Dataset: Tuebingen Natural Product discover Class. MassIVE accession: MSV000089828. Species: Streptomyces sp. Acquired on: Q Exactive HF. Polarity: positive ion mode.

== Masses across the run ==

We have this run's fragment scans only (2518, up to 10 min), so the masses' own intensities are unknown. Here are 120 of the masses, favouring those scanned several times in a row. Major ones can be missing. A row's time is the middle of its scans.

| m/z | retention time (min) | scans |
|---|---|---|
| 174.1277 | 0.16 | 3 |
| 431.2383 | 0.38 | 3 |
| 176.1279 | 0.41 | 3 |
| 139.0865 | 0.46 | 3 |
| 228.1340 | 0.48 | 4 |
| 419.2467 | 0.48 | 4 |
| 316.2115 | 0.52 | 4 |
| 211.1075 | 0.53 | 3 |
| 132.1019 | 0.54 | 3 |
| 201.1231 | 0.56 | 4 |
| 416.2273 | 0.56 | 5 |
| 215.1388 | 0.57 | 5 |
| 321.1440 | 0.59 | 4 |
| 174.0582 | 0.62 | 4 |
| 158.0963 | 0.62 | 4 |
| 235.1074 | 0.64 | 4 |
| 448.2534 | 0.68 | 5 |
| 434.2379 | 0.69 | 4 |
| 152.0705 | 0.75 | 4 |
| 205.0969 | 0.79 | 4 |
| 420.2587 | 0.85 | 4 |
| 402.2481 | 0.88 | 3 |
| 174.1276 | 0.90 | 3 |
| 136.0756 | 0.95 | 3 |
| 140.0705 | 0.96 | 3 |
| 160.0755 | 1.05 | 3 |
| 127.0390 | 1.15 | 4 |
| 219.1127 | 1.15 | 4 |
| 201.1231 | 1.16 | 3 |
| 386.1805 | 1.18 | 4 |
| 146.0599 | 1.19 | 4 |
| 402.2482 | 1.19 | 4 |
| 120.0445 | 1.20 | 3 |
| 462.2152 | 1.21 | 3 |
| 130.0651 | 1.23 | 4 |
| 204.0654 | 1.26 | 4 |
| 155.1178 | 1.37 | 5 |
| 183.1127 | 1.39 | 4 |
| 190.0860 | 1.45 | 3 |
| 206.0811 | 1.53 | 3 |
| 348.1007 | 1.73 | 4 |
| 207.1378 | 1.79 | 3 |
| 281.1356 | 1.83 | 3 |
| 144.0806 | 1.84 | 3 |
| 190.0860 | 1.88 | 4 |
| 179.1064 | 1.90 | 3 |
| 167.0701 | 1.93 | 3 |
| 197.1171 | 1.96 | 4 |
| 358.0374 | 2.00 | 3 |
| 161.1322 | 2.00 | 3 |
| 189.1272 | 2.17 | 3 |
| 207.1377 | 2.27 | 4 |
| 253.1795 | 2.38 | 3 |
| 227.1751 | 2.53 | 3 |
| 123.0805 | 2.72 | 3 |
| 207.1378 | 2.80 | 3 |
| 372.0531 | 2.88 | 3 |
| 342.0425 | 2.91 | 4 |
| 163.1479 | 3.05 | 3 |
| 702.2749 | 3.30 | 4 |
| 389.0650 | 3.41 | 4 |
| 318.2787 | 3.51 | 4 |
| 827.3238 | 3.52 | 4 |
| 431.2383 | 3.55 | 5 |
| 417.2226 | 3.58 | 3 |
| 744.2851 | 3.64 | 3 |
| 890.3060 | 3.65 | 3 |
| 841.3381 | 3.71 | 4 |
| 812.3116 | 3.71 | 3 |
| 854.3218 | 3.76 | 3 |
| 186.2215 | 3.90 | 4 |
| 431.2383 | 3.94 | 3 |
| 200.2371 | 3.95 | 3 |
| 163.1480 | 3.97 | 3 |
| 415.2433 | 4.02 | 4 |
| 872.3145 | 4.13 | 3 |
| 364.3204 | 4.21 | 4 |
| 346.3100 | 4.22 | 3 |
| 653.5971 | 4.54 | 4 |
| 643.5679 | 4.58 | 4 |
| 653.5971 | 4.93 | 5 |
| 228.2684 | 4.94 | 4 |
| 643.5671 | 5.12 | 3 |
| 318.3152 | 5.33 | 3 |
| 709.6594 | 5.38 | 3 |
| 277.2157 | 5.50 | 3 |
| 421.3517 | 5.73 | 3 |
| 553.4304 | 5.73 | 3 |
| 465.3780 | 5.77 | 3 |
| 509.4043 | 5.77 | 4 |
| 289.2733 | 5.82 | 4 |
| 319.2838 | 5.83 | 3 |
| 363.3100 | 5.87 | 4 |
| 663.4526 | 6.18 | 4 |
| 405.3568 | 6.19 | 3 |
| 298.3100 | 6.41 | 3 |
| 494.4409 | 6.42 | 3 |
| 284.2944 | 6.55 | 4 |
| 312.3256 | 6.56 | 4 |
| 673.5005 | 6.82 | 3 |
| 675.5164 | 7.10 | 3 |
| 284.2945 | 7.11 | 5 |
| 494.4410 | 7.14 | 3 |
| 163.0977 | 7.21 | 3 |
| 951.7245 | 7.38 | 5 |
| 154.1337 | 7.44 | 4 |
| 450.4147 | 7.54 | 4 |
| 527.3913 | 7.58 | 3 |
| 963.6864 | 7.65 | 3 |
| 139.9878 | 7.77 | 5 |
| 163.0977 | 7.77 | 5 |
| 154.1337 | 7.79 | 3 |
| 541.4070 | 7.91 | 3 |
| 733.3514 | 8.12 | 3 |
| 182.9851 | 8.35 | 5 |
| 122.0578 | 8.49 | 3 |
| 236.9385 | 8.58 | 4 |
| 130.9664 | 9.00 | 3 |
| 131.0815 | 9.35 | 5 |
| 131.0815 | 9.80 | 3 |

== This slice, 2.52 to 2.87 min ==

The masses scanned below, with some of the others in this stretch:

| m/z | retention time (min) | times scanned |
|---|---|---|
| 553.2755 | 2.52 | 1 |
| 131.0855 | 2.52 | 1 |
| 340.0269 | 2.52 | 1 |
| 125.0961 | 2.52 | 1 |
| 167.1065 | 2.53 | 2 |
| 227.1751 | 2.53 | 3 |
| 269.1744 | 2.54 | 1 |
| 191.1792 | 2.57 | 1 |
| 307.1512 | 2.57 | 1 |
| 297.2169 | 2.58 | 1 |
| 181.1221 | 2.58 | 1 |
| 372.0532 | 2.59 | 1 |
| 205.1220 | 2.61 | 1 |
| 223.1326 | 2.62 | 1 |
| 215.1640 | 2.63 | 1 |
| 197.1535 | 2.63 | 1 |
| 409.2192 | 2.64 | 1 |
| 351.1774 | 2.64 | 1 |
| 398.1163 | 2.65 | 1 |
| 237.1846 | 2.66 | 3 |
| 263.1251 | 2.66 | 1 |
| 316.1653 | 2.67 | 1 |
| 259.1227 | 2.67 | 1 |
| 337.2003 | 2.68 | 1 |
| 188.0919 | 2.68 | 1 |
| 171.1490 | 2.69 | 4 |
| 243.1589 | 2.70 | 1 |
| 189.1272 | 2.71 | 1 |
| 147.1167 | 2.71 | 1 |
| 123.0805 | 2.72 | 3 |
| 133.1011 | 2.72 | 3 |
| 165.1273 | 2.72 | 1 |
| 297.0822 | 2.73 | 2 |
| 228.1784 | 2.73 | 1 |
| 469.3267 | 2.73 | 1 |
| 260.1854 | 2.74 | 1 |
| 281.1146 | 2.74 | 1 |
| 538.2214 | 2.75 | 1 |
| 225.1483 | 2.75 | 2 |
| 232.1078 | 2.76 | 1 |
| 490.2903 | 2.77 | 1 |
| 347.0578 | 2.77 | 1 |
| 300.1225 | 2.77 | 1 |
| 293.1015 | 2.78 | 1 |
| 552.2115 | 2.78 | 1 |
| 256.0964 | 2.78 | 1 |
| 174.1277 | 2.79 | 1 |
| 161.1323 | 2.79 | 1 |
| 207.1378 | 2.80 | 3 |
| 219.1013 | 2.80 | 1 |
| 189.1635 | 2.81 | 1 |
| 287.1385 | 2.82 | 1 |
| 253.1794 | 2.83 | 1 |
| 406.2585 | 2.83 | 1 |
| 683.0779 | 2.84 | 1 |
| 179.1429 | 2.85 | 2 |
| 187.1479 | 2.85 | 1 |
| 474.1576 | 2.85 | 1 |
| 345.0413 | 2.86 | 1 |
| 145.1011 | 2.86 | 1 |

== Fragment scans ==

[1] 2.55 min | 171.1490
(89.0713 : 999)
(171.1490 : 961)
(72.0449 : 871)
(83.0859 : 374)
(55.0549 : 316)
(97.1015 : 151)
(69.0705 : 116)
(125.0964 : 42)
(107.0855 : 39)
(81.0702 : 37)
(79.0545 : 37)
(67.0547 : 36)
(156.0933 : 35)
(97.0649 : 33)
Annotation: Ion C9H19N2O+, likely [M+H]+ of C9H18N2O; structure open. (p = 0.90).
Peaks:
  171.1490 C9H19N2O+ precursor
  125.0964 C8H13O+ (CH6N2 lost)
  97.1015 C7H13+ (C2H6N2O lost)
  89.0713 C3H9N2O+ (C6H10 lost)
  83.0859 C6H11+ (C3H8N2O lost)
  72.0449 C3H6NO+ (C6H13N lost)
  69.0705 C5H9+
  55.0549 C4H7+
Structure candidates for C9H18N2O [M+H]+, most likely first:
  3-Cyclohexyl-1,1-dimethylurea, CN(C)C(=O)NC1CCCCC1: 24%
  not listed: 76%

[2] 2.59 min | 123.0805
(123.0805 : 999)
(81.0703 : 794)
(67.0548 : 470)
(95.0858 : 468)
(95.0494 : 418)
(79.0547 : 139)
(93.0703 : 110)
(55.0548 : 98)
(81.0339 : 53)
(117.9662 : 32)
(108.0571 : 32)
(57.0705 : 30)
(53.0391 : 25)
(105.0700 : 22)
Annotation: Composition C8H11O+; not identified further. (p = 1.00). Class: Phenols.
Peaks:
  123.0805 C8H11O+ precursor
  95.0858 C7H11+ (CO lost)
  95.0494 C6H7O+ (C2H4 lost)
  93.0703 C7H9+ (CH2O lost)
  81.0703 C6H9+ (C2H2O lost)
  81.0339 C5H5O+ (C3H6 lost)
  79.0547 C6H7+ (C2H4O lost)
  67.0548 C5H7+ (C3H4O lost)
  55.0548 C4H7+ (C4H4O lost)

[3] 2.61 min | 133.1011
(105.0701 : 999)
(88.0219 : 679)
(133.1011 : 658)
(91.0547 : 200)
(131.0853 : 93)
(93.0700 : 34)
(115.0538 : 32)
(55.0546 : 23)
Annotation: Composition C10H13+; not identified further. (p = 1.00).
Peaks:
  133.1011 C10H13+ precursor
  105.0701 C8H9+ (C2H4 lost)
  91.0547 C7H7+ (C3H6 lost)

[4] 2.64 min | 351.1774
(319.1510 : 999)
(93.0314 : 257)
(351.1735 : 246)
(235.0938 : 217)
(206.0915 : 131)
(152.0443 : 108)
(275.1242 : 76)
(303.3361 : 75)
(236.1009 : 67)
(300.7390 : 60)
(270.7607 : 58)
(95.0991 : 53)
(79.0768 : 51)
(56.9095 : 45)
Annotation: Precursor loses CH4O to 319.1510. Formula candidates: C17H28NaO6+ 0.09. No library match.

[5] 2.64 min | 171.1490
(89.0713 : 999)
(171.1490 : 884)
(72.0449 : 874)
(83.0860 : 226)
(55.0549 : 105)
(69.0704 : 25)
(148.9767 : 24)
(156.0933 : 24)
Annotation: Ion C9H19N2O+, likely [M+H]+ of C9H18N2O; structure open. (p = 0.90).
Peaks:
  171.1490 C9H19N2O+ precursor
  89.0713 C3H9N2O+ (C6H10 lost)
  83.0860 C6H11+ (C3H8N2O lost)
  72.0449 C3H6NO+ (C6H13N lost)
  55.0549 C4H7+
Structure candidates for C9H18N2O [M+H]+, most likely first:
  3-Cyclohexyl-1,1-dimethylurea, CN(C)C(=O)NC1CCCCC1: 28%
  not listed: 72%

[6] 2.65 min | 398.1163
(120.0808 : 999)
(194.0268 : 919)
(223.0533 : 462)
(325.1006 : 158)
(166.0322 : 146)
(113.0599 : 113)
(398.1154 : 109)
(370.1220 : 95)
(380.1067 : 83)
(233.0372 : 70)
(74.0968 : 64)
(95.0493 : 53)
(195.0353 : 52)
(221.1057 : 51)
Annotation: Ion C20H20N3O4S+, likely [M+H]+ of C20H19N3O4S; structure open. (p = 0.71).
Peaks:
  398.1154 C20H20N3O4S+ precursor
  380.1067 C20H18N3O3S+ (H2O lost)
  370.1220 C19H20N3O3S+ (CO lost)
  325.1006 C18H17N2O2S+ (C2H3NO2 lost)
  223.0533 C10H11N2O2S+
  194.0268 C9H8NO2S+
  166.0322 C8H8NOS+
  120.0808 C8H10N+
  113.0599 C6H9O2+
  95.0493 C6H7O+
  74.0968 C4H12N+

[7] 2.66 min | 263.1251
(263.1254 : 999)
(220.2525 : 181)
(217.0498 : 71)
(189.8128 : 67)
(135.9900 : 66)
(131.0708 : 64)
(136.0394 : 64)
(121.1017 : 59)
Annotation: Best ion formula, uncertain: C13H20NaO4+. This ion alone may not settle the call.

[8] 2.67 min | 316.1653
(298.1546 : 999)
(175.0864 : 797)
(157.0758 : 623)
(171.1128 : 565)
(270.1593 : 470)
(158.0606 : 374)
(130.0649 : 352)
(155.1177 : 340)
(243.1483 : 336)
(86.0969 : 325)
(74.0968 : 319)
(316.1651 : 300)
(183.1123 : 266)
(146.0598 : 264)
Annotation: Level 2: C17H21N3O3 | [M+H]+ | CC(C)CC1NC(=O)C2CC3(O)c4ccccc4NC3N2C1=O No standard was run, so an isomer is possible.
Peaks:
  316.1651 C17H22N3O3+ precursor
  298.1546 C17H20N3O2+ (H2O lost)
  183.1123 C9H15N2O2+
  175.0864 C10H11N2O+
  171.1128 C8H15N2O2+
  158.0606 C10H8NO+
  157.0758 C10H9N2+
  155.1177 C8H15N2O+
  146.0598 C9H8NO+
  130.0649 C9H8N+
  86.0969 C5H12N+

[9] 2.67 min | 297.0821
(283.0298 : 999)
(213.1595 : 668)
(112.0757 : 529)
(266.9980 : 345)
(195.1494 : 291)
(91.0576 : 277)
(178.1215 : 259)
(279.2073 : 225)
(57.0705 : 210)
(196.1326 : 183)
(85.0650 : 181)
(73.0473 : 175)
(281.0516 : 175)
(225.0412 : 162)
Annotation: Small ions: 112.0757 C6H10NO+, 85.0650 C5H9O+. No formula scored well. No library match.

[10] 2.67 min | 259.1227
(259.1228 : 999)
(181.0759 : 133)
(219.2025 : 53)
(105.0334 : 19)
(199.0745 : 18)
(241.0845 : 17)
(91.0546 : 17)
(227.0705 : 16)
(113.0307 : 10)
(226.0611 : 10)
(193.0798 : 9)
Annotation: Precursor loses C6H6 to 181.0759. Small ions: 91.0546 C7H7+. No formula scored well. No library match.

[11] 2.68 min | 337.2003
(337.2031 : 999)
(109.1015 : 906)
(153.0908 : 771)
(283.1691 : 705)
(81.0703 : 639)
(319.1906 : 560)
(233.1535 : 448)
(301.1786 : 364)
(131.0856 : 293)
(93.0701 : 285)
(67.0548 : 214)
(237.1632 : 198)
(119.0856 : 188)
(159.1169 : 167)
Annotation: Composition C19H29O5+; not identified further. (p = 0.98).
Peaks:
  337.2031 C19H29O5+ precursor
  319.1906 C19H27O4+ (H2O lost)
  283.1691 C19H23O2+ (3 H2O lost)
  237.1632 C18H21+
  233.1535 C15H21O2+
  159.1169 C12H15+
  153.0908 C9H13O2+
  131.0856 C10H11+
  119.0856 C9H11+
  109.1015 C8H13+
  93.0701 C7H9+
  81.0703 C6H9+
  67.0548 C5H7+

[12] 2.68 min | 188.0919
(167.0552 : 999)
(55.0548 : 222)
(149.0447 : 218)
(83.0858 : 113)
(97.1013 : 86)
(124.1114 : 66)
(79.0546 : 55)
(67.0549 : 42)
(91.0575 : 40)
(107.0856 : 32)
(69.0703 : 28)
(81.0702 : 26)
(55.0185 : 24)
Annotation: Likely siloxane background ion. (p = 0.95)

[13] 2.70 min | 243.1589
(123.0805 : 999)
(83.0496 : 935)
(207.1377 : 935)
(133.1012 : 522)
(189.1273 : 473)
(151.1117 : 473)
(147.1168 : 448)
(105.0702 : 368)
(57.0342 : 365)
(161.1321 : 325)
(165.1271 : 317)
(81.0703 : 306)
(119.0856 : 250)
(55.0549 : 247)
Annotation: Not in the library, but it fragments like 2-[(2R,5S)-5-[(2S)-2-hydroxybutyl]oxolan-2-yl]propanoic acid (CCC(O)CC1CCC(C(C)C(=O)O)O1) offset by +26.0157 = +C2H2. Formula C13H22O4, [M+H]+. The scaffold is a hypothesis.
Peaks:
  207.1377 C13H19O2+ (2 H2O lost)
  189.1273 C13H17O+ (3 H2O lost)
  165.1271 C11H17O+ (C2H6O3 lost)
  161.1321 C12H17+
  151.1117 C10H15O+ (C3H8O3 lost)
  147.1168 C11H15+
  133.1012 C10H13+
  123.0805 C8H11O+
  119.0856 C9H11+
  105.0702 C8H9+
  83.0496 C5H7O+
  81.0703 C6H9+
  57.0342 C3H5O+
  55.0549 C4H7+

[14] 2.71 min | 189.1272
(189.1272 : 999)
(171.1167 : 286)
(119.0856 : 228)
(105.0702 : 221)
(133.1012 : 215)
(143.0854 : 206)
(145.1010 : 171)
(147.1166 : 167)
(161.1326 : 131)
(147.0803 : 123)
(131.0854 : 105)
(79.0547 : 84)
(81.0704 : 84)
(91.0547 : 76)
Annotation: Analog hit: Dihydrojasmonic Acid | CCCCCC1C(=O)CCC1CC(=O)O | [M+H-2H2O]+ | delta +12.0000 | +C. Ion formula C13H17O+. The formula is firmer than the structure.
Peaks:
  189.1272 C13H17O+ precursor
  171.1167 C13H15+ (H2O lost)
  161.1326 C12H17+ (CO lost)
  147.1166 C11H15+ (C2H2O lost)
  147.0803 C10H11O+ (C3H6 lost)
  145.1010 C11H13+ (C2H4O lost)
  143.0854 C11H11+ (C2H6O lost)
  133.1012 C10H13+ (C3H4O lost)
  131.0854 C10H11+ (C3H6O lost)
  119.0856 C9H11+ (C4H6O lost)
  105.0702 C8H9+ (C5H8O lost)
  91.0547 C7H7+ (C6H10O lost)
  81.0704 C6H9+
  79.0547 C6H7+

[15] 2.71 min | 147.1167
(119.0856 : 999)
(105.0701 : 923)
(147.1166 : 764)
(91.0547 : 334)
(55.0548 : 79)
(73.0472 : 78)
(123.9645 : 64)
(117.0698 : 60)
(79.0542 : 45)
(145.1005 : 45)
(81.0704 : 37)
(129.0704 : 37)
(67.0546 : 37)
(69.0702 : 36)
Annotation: Composition C11H15+; not identified further. (p = 1.00).
Peaks:
  147.1166 C11H15+ precursor
  119.0856 C9H11+ (C2H4 lost)
  117.0698 C9H9+ (C2H6 lost)
  105.0701 C8H9+ (C3H6 lost)
  91.0547 C7H7+ (C4H8 lost)
  79.0542 C6H7+ (C5H8 lost)
  55.0548 C4H7+ (C7H8 lost)

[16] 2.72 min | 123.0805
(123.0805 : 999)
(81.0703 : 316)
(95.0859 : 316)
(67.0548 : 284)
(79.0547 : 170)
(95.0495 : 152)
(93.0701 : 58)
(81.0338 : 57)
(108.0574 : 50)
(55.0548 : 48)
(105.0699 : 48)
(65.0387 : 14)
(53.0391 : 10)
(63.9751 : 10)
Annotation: Composition C8H11O+; not identified further. (p = 1.00).
Peaks:
  123.0805 C8H11O+ precursor
  108.0574 C7H8O+•
  105.0699 C8H9+ (H2O lost)
  95.0859 C7H11+ (CO lost)
  95.0495 C6H7O+ (C2H4 lost)
  93.0701 C7H9+ (CH2O lost)
  81.0703 C6H9+ (C2H2O lost)
  81.0338 C5H5O+ (C3H6 lost)
  79.0547 C6H7+ (C2H4O lost)
  67.0548 C5H7+ (C3H4O lost)
  65.0387 C5H5+ (C3H6O lost)
  55.0548 C4H7+ (C4H4O lost)

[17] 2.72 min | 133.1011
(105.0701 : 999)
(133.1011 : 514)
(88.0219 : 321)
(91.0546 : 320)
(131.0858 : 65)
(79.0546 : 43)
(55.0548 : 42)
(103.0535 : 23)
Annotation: Composition C10H13+; not identified further. (p = 1.00).
Peaks:
  133.1011 C10H13+ precursor
  105.0701 C8H9+ (C2H4 lost)
  91.0546 C7H7+ (C3H6 lost)
  79.0546 C6H7+ (C4H6 lost)
  55.0548 C4H7+ (C6H6 lost)

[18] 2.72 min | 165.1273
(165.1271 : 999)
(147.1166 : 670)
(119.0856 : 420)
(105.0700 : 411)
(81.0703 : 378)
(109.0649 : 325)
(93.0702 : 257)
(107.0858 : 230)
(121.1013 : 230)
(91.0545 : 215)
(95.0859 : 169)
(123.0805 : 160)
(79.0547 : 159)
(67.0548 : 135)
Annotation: Composition C11H17O+; not identified further. (p = 1.00).
Peaks:
  165.1271 C11H17O+ precursor
  147.1166 C11H15+ (H2O lost)
  123.0805 C8H11O+ (C3H6 lost)
  121.1013 C9H13+ (C2H4O lost)
  119.0856 C9H11+ (C2H6O lost)
  109.0649 C7H9O+ (C4H8 lost)
  107.0858 C8H11+ (C3H6O lost)
  105.0700 C8H9+ (C3H8O lost)
  95.0859 C7H11+ (C4H6O lost)
  93.0702 C7H9+ (C4H8O lost)
  91.0545 C7H7+ (C4H10O lost)
  81.0703 C6H9+ (C5H8O lost)
  79.0547 C6H7+ (C5H10O lost)
  67.0548 C5H7+ (C6H10O lost)

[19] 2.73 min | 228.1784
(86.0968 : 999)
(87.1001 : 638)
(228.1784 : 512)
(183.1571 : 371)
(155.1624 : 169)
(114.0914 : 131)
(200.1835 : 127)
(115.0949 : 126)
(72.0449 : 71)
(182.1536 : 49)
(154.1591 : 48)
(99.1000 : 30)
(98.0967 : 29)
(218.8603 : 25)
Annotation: Composition C12H23N2O2+; not identified further. What was isolated is the M+1 isotope of that ion.

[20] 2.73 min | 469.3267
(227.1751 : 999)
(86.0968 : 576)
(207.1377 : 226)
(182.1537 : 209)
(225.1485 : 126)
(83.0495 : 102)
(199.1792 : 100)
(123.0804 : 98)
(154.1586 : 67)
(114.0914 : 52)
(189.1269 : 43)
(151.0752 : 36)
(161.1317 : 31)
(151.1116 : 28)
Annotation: Formula candidates: C25H45N2O6+ 0.70. Under C25H45N2O6+: assigned ions: 227.1751 C12H23N2O2+, 225.1485 C13H21O3+, 207.1377 C13H19O2+, 189.1269 C13H17O+, 182.1537 C11H20NO+, 154.1586 C10H20N+, 123.0804 C8H11O+, 114.0914 C6H12NO+, 86.0968 C5H12N+, 83.0495 C5H7O+. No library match.

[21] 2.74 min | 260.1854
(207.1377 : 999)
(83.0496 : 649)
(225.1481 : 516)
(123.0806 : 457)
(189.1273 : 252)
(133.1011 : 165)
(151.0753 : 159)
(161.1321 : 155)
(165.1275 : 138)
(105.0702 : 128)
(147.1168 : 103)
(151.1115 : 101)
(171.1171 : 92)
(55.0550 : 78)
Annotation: Appears at about the same time as scan 13, and together they fit one molecule, C13H22O4, as [M+H]+ there and [M+NH4]+ here. That would make the ion C13H26NO4+.
Peaks:
  225.1481 C13H21O3+ (H2O + NH3 lost)
  207.1377 C13H19O2+ (2 H2O + NH3 lost)
  189.1273 C13H17O+
  171.1171 C13H15+
  165.1275 C11H17O+
  161.1321 C12H17+
  147.1168 C11H15+
  133.1011 C10H13+
  123.0806 C8H11O+
  105.0702 C8H9+
  83.0496 C5H7O+

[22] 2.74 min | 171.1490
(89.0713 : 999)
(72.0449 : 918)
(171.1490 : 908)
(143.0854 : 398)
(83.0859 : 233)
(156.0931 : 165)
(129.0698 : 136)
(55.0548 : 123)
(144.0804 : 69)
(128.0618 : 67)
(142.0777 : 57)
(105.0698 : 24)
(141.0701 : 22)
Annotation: Ion C9H19N2O+, likely [M+H]+ of C9H18N2O; structure open. (p = 0.89).
Peaks:
  171.1490 C9H19N2O+ precursor
  89.0713 C3H9N2O+ (C6H10 lost)
  83.0859 C6H11+ (C3H8N2O lost)
  72.0449 C3H6NO+ (C6H13N lost)
  55.0548 C4H7+
Structure candidates for C9H18N2O [M+H]+, most likely first:
  3-Cyclohexyl-1,1-dimethylurea, CN(C)C(=O)NC1CCCCC1: 24%
  not listed: 76%

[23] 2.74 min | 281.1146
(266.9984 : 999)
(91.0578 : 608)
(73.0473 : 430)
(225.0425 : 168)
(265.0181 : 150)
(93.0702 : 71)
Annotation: Comes out with scan 13, and the two masses fit one molecule, C13H22O4, as [M+H]+ there and [M+K]+ here. That would make the ion C13H22KO4+.

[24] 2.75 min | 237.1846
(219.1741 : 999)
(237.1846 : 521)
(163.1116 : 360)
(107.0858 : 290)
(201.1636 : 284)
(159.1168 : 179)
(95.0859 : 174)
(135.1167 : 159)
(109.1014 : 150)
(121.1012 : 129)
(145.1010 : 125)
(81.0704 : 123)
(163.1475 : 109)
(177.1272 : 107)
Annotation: Ion C15H25O2+, likely [M+H]+ of C15H24O2; structure open. (p = 0.87).
Peaks:
  237.1846 C15H25O2+ precursor
  219.1741 C15H23O+ (H2O lost)
  201.1636 C15H21+ (2 H2O lost)
  177.1272 C12H17O+ (C3H8O lost)
  163.1475 C12H19+ (C3H6O2 lost)
  163.1116 C11H15O+ (C4H10O lost)
  159.1168 C12H15+
  135.1167 C10H15+
  121.1012 C9H13+
  109.1014 C8H13+
  107.0858 C8H11+
  95.0859 C7H11+
  81.0704 C6H9+
Structure candidates for C15H24O2 [M+H]+, most likely first:
  CC(C)=CCCC(C)C12C=CC(C)(CC1)OO2: 10%
  not listed: 90%

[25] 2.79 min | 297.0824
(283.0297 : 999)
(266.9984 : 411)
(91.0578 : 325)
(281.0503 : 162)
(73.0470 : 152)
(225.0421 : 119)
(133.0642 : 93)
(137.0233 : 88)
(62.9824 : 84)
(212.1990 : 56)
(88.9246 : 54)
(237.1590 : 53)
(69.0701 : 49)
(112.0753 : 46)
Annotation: Likely iron adduct ion: FeC10H25O4S+. (p = 0.68)

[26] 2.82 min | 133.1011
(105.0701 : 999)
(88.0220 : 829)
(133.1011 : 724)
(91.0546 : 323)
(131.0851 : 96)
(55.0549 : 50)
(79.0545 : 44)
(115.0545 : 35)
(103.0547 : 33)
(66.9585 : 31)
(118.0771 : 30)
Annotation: Composition C10H13+; not identified further. (p = 1.00). Class: Benzene and substituted derivatives.
Peaks:
  133.1011 C10H13+ precursor
  105.0701 C8H9+ (C2H4 lost)
  91.0546 C7H7+ (C3H6 lost)
  79.0545 C6H7+ (C4H6 lost)
  55.0549 C4H7+ (C6H6 lost)

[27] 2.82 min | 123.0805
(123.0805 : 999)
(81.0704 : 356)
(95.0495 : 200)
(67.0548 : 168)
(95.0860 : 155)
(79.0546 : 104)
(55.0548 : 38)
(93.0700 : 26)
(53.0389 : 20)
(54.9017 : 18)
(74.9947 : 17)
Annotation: Ion C8H11O+, likely [M+H]+ of C8H10O; structure open. (p = 0.92).
Peaks:
  123.0805 C8H11O+ precursor
  95.0860 C7H11+ (CO lost)
  95.0495 C6H7O+ (C2H4 lost)
  93.0700 C7H9+ (CH2O lost)
  81.0704 C6H9+ (C2H2O lost)
  79.0546 C6H7+ (C2H4O lost)
  67.0548 C5H7+ (C3H4O lost)
  55.0548 C4H7+ (C4H4O lost)
  53.0389 C4H5+ (C4H6O lost)
Structure candidates for C8H10O [M+H]+, most likely first:
  4-Ethylphenol, CCc1ccc(O)cc1: 17%
  2-Ethylphenol, CCc1ccccc1O: 5%
  3-Ethylphenol, CCc1cccc(O)c1: 5%
  not listed: 73%

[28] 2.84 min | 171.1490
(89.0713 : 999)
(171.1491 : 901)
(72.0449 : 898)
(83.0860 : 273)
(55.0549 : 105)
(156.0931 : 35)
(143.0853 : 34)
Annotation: Ion C9H19N2O+, likely [M+H]+ of C9H18N2O; structure open. (p = 0.90).
Peaks:
  171.1491 C9H19N2O+ precursor
  89.0713 C3H9N2O+ (C6H10 lost)
  83.0860 C6H11+ (C3H8N2O lost)
  72.0449 C3H6NO+ (C6H13N lost)
  55.0549 C4H7+
Structure candidates for C9H18N2O [M+H]+, most likely first:
  3-Cyclohexyl-1,1-dimethylurea, CN(C)C(=O)NC1CCCCC1: 28%
  not listed: 72%

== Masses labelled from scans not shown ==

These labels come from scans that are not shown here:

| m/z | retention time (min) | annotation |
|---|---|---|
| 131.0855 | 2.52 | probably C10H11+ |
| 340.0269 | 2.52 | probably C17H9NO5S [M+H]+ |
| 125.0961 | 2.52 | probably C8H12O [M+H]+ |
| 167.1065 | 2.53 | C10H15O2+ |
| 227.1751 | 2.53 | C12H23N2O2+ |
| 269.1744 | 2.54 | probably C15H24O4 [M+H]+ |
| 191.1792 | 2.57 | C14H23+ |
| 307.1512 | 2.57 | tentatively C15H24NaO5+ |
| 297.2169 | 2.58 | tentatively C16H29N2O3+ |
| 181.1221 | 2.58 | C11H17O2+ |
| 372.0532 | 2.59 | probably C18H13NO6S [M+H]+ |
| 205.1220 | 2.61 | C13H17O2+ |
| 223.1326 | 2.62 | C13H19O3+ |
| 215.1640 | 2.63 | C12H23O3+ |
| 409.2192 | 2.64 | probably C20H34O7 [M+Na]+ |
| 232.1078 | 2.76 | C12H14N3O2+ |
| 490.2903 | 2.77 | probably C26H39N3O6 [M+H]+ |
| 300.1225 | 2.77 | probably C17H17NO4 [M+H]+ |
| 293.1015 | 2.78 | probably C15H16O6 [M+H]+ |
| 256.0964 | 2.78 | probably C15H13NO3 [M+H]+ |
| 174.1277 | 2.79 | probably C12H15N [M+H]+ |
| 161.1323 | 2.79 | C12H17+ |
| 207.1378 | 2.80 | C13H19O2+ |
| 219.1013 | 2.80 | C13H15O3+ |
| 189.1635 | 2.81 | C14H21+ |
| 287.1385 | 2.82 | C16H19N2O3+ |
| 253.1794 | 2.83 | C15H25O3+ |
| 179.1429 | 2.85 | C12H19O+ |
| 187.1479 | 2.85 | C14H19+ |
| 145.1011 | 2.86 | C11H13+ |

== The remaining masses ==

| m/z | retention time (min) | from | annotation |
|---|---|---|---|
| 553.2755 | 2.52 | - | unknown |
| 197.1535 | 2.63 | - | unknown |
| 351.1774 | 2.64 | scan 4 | unknown |
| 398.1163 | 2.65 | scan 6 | probably C20H19N3O4S [M+H]+ |
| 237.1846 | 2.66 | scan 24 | probably C15H24O2 [M+H]+ |
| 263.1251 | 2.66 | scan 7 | tentatively C13H20NaO4+ |
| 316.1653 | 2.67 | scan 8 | putatively CC(C)CC1NC(=O)C2CC3(O)c4ccccc4NC3N2C1=O or an isomer, C17H21N3O3 [M+H]+ |
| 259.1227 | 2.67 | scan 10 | unknown |
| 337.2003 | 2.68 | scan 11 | C19H29O5+ |
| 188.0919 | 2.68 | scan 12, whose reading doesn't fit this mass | unknown |
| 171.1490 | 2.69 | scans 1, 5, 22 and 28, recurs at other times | probably C9H18N2O [M+H]+ (perhaps background, or a peak's tail) |
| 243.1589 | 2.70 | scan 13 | probably C13H22O4 [M+H]+ |
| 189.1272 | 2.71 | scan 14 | C13H17O+ |
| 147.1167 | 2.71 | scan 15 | C11H15+ |
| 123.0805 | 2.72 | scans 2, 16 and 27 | probably C8H10O [M+H]+ |
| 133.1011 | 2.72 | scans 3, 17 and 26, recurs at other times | C10H13+ (perhaps background, or a peak's tail) |
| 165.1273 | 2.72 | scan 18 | C11H17O+ |
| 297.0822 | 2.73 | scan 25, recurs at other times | probably an iron adduct ion (perhaps background, or a peak's tail) |
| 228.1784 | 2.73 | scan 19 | perhaps an isotope peak of C12H23N2O2+ |
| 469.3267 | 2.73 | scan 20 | unknown |
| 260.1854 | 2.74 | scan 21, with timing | probably [M+NH4]+ of the molecule that gives 243.1589 (C13H22O4) |
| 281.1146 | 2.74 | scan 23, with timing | probably [M+K]+ of the molecule that gives 243.1589 (C13H22O4) |
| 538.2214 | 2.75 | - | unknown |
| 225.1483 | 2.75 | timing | probably [M+H-H2O]+ of the molecule that gives 243.1589 (C13H22O4) |
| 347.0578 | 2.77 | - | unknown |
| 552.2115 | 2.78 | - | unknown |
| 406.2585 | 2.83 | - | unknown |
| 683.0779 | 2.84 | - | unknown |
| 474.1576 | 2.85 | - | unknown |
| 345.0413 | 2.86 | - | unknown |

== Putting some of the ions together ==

- At 2.70 min, 4 masses probably come from one molecule, C13H22O4: 243.1589 [M+H]+, 260.1854 [M+NH4]+, 281.1146 [M+K]+ and 225.1483 [M+H-H2O]+.